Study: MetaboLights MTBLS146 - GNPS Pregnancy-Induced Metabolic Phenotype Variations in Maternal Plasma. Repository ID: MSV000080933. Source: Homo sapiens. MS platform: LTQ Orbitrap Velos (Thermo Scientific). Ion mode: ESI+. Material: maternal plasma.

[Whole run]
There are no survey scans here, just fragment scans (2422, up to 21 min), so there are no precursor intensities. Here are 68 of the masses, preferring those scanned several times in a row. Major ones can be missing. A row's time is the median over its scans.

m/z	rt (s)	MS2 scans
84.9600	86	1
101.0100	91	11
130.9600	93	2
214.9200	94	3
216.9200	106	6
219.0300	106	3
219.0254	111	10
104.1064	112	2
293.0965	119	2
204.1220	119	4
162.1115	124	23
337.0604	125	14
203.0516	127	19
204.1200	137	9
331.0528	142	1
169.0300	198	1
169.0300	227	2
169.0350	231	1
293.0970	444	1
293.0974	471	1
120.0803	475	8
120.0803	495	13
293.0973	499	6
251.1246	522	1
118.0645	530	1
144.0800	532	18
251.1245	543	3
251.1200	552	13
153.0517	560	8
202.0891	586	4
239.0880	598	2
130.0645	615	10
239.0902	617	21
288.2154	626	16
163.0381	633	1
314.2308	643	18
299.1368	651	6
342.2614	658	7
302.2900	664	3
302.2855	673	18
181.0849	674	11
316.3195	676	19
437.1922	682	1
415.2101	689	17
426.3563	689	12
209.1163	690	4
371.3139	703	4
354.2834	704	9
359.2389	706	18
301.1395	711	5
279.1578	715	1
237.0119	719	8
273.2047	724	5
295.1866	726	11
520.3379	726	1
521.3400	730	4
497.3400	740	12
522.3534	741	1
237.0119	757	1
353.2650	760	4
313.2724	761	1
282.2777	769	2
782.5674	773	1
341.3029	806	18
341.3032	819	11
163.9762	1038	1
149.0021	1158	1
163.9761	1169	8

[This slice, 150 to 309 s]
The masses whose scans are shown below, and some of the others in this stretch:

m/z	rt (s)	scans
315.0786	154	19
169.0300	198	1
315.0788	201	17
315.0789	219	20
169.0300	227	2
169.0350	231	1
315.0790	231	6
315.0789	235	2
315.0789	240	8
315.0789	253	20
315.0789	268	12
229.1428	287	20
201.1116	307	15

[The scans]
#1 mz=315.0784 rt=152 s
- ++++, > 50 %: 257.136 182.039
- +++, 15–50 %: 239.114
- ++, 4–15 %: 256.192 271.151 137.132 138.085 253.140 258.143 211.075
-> Best ion formula, uncertain: C10H16N2NaO8+. This scan alone may not settle the call. Much of the strong signal is not assigned to this ion.

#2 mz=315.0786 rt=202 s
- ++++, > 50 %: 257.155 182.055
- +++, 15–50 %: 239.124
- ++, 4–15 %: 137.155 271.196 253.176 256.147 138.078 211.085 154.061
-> Composition C10H16N2NaO8+; not identified further. This scan alone may not settle the call. Much of the strong signal is not assigned to this ion.

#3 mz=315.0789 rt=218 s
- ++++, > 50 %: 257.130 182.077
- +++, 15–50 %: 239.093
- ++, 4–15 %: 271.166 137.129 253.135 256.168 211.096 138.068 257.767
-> Composition C10H16N2NaO8+; not identified further. This scan alone may not settle the call. Much of the strong signal is not assigned to this ion.

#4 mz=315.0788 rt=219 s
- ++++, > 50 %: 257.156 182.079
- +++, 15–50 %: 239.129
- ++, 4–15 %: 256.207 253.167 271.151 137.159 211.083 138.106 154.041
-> Composition C10H16N2NaO8+; not identified further. This scan alone may not settle the call. Much of the strong signal is not assigned to this ion.

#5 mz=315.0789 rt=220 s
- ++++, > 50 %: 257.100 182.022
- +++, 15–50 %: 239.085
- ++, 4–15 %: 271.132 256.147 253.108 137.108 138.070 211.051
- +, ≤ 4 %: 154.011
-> Best ion formula, uncertain: C10H16N2NaO8+. This scan alone may not settle the call. Much of the strong signal is not assigned to this ion.

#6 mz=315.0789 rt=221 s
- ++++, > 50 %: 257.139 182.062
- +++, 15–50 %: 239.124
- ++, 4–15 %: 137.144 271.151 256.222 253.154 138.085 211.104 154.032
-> Best ion formula, uncertain: C10H16N2NaO8+. This scan alone may not settle the call. Much of the strong signal is not assigned to this ion.

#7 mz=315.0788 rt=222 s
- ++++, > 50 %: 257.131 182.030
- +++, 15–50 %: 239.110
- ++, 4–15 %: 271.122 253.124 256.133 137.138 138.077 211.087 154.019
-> Best ion formula, uncertain: C10H16N2NaO8+. This scan alone may not settle the call. Much of the strong signal is not assigned to this ion.

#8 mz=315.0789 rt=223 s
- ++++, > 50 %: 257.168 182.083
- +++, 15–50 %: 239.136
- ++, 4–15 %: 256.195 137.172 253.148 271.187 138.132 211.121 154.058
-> Composition C10H16N2NaO8+; not identified further. This scan alone may not settle the call. Much of the strong signal is not assigned to this ion.

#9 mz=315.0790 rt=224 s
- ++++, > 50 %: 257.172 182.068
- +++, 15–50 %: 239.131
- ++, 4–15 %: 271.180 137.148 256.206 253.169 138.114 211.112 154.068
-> Best ion formula, uncertain: C10H16N2NaO8+. This scan alone may not settle the call. Much of the strong signal is not assigned to this ion.

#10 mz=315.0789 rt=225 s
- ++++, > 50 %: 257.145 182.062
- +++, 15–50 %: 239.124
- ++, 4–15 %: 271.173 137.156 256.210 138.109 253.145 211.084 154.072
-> Composition C10H16N2NaO8+; not identified further. This scan alone may not settle the call. Much of the strong signal is not assigned to this ion.

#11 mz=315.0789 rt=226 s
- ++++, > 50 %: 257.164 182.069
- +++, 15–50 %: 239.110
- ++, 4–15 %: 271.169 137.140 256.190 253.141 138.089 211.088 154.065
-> Composition C10H16N2NaO8+; not identified further. This scan alone may not settle the call. Much of the strong signal is not assigned to this ion.

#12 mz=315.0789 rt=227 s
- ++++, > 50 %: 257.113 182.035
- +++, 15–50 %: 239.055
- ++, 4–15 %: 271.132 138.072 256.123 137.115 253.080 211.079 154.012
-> Best ion formula, uncertain: C10H16N2NaO8+. This scan alone may not settle the call. Much of the strong signal is not assigned to this ion.

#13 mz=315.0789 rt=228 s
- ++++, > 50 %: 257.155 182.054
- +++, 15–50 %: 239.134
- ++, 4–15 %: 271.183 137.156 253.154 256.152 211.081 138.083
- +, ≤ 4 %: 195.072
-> Composition C10H16N2NaO8+; not identified further. This scan alone may not settle the call. Much of the strong signal is not assigned to this ion.

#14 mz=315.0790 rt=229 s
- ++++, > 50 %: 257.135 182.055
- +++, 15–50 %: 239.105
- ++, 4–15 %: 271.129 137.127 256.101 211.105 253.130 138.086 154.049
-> Composition C10H16N2NaO8+; not identified further. This scan alone may not settle the call. Much of the strong signal is not assigned to this ion.

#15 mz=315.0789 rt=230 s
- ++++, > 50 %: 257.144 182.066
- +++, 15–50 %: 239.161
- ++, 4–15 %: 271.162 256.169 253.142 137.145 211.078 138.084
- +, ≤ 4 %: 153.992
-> Composition C10H16N2NaO8+; not identified further. This scan alone may not settle the call. Much of the strong signal is not assigned to this ion.

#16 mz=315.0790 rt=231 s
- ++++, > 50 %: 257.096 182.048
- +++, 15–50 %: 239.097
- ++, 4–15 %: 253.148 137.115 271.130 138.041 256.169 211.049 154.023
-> Composition C10H16N2NaO8+; not identified further. This scan alone may not settle the call. Much of the strong signal is not assigned to this ion.

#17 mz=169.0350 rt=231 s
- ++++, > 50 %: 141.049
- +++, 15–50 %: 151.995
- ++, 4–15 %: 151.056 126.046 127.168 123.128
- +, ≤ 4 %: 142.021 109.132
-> Best ion formula, uncertain: C5H5N4O3+. This scan alone may not settle the call. Much of the strong signal is not assigned to this ion.

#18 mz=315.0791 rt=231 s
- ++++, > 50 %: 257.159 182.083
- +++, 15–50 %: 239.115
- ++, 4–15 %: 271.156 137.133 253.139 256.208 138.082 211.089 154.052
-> Composition C10H16N2NaO8+; not identified further. This scan alone may not settle the call. Much of the strong signal is not assigned to this ion.

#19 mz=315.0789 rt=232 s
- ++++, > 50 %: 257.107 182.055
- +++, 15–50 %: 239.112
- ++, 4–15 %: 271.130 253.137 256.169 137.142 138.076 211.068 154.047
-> Composition C10H16N2NaO8+; not identified further. This scan alone may not settle the call. Much of the strong signal is not assigned to this ion.

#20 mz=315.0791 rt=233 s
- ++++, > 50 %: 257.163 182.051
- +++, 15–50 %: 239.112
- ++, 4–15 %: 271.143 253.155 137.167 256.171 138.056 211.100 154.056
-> Composition C10H16N2NaO8+; not identified further. This scan alone may not settle the call. Much of the strong signal is not assigned to this ion.

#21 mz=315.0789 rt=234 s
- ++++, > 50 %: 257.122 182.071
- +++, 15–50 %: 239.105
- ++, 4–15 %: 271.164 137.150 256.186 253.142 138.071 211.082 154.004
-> Composition C10H16N2NaO8+; not identified further. This scan alone may not settle the call. Much of the strong signal is not assigned to this ion.

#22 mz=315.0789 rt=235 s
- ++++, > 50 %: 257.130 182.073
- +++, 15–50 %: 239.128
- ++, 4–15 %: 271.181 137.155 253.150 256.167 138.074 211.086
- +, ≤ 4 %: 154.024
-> Composition C10H16N2NaO8+; not identified further. This scan alone may not settle the call. Much of the strong signal is not assigned to this ion.

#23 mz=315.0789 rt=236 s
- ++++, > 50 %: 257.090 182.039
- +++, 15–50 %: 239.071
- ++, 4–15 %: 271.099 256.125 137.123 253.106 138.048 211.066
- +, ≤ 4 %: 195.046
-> Best ion formula, uncertain: C10H16N2NaO8+. This scan alone may not settle the call. Much of the strong signal is not assigned to this ion.

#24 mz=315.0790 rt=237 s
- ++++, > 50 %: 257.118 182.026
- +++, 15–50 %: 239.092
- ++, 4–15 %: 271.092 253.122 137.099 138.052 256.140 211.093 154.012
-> Best ion formula, uncertain: C10H16N2NaO8+. This scan alone may not settle the call. Much of the strong signal is not assigned to this ion.

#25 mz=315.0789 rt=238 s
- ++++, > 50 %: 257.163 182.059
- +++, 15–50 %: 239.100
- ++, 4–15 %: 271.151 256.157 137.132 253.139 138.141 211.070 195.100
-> Best ion formula, uncertain: C10H16N2NaO8+. This scan alone may not settle the call. Much of the strong signal is not assigned to this ion.

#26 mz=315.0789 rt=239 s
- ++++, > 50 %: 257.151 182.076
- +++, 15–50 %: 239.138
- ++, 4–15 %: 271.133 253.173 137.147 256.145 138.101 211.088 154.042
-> Composition C10H16N2NaO8+; not identified further. This scan alone may not settle the call. Much of the strong signal is not assigned to this ion.

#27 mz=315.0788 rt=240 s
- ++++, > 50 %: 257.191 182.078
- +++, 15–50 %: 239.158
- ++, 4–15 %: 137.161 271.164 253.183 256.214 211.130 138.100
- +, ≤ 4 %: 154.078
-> Best ion formula, uncertain: C10H16N2NaO8+. This scan alone may not settle the call. Much of the strong signal is not assigned to this ion.

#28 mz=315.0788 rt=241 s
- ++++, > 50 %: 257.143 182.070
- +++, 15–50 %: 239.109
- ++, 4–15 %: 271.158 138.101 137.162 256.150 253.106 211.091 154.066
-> Best ion formula, uncertain: C10H16N2NaO8+. This scan alone may not settle the call. Much of the strong signal is not assigned to this ion.

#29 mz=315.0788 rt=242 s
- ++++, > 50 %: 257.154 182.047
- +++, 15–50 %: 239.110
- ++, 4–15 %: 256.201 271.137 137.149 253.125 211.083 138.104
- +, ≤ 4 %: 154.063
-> Composition C10H16N2NaO8+; not identified further. This scan alone may not settle the call. Much of the strong signal is not assigned to this ion.

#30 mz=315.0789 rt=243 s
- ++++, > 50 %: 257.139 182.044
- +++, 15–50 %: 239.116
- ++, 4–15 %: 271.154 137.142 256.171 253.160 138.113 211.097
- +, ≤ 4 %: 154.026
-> Best ion formula, uncertain: C10H16N2NaO8+. This scan alone may not settle the call. Much of the strong signal is not assigned to this ion.

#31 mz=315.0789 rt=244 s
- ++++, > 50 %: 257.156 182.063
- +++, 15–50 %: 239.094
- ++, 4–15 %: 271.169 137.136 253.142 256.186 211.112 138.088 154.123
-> Best ion formula, uncertain: C10H16N2NaO8+. This scan alone may not settle the call. Much of the strong signal is not assigned to this ion.

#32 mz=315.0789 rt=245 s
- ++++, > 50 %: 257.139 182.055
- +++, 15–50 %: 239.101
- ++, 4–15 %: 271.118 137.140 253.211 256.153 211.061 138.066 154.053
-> Composition C10H16N2NaO8+; not identified further. This scan alone may not settle the call. Much of the strong signal is not assigned to this ion.

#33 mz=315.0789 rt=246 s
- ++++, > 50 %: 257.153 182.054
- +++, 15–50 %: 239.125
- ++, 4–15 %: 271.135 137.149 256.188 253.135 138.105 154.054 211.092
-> Composition C10H16N2NaO8+; not identified further. This scan alone may not settle the call. Much of the strong signal is not assigned to this ion.

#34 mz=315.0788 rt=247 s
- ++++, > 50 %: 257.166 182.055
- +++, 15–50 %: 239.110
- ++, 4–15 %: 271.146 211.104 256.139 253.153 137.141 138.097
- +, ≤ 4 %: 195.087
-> Best ion formula, uncertain: C10H16N2NaO8+. This scan alone may not settle the call. Much of the strong signal is not assigned to this ion.

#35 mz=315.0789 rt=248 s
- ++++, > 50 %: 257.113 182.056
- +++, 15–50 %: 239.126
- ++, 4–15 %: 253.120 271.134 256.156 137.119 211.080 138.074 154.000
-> Composition C10H16N2NaO8+; not identified further. This scan alone may not settle the call. Much of the strong signal is not assigned to this ion.

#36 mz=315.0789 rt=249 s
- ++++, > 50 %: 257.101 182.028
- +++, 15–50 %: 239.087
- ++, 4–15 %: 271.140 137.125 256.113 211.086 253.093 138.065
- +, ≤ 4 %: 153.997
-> Best ion formula, uncertain: C10H16N2NaO8+. This scan alone may not settle the call. Much of the strong signal is not assigned to this ion.

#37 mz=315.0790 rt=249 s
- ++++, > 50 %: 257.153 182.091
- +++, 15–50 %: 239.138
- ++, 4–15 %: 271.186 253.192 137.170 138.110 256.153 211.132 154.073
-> Best ion formula, uncertain: C10H16N2NaO8+. This scan alone may not settle the call. Much of the strong signal is not assigned to this ion.

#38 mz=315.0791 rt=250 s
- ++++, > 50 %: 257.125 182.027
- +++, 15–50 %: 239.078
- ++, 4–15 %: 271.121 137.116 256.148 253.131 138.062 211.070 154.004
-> Best ion formula, uncertain: C10H16N2NaO8+. This scan alone may not settle the call. Much of the strong signal is not assigned to this ion.

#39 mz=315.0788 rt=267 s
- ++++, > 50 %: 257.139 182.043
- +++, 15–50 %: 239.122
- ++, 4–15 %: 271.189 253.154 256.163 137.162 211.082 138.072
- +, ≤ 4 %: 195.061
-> Composition C10H16N2NaO8+; not identified further. This scan alone may not settle the call. Much of the strong signal is not assigned to this ion.

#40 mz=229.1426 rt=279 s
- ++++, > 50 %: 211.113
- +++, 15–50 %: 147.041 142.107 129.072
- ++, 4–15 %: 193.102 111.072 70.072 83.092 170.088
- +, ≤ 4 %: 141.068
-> Composition C12H21O4+; not identified further. This scan alone may not settle the call. Much of the strong signal is not assigned to this ion.

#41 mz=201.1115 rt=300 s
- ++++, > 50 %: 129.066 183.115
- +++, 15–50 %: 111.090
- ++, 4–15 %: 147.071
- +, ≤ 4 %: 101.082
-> Best ion formula, uncertain: C10H17O4+. This scan alone may not settle the call. Much of the strong signal is not assigned to this ion.

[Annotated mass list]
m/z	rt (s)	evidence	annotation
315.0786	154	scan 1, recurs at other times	tentatively C10H16N2NaO8+ (the spectrum may be mixed) (perhaps background, or a peak's tail)
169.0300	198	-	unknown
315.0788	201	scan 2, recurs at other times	probably C10H16N2NaO8+ (the spectrum may be mixed) (perhaps background, or a peak's tail)
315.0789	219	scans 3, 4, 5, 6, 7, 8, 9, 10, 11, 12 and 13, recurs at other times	probably C10H16N2NaO8+ (the spectrum may be mixed) (perhaps background, or a peak's tail)
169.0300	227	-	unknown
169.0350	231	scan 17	tentatively C5H5N4O3+ (the spectrum may be mixed)
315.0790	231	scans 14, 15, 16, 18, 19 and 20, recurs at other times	probably C10H16N2NaO8+ (the spectrum may be mixed) (perhaps background, or a peak's tail)
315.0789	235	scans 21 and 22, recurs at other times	probably C10H16N2NaO8+ (the spectrum may be mixed) (perhaps background, or a peak's tail)
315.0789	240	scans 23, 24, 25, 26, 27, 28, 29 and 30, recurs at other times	tentatively C10H16N2NaO8+ (the spectrum may be mixed) (perhaps background, or a peak's tail)
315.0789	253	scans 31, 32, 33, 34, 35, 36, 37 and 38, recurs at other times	tentatively C10H16N2NaO8+ (the spectrum may be mixed) (perhaps background, or a peak's tail)
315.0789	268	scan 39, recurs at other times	probably C10H16N2NaO8+ (the spectrum may be mixed) (perhaps background, or a peak's tail)
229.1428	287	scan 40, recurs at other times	probably C12H21O4+ (the spectrum may be mixed) (perhaps background, or a peak's tail)
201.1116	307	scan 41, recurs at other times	tentatively C10H17O4+ (the spectrum may be mixed) (perhaps background, or a peak's tail)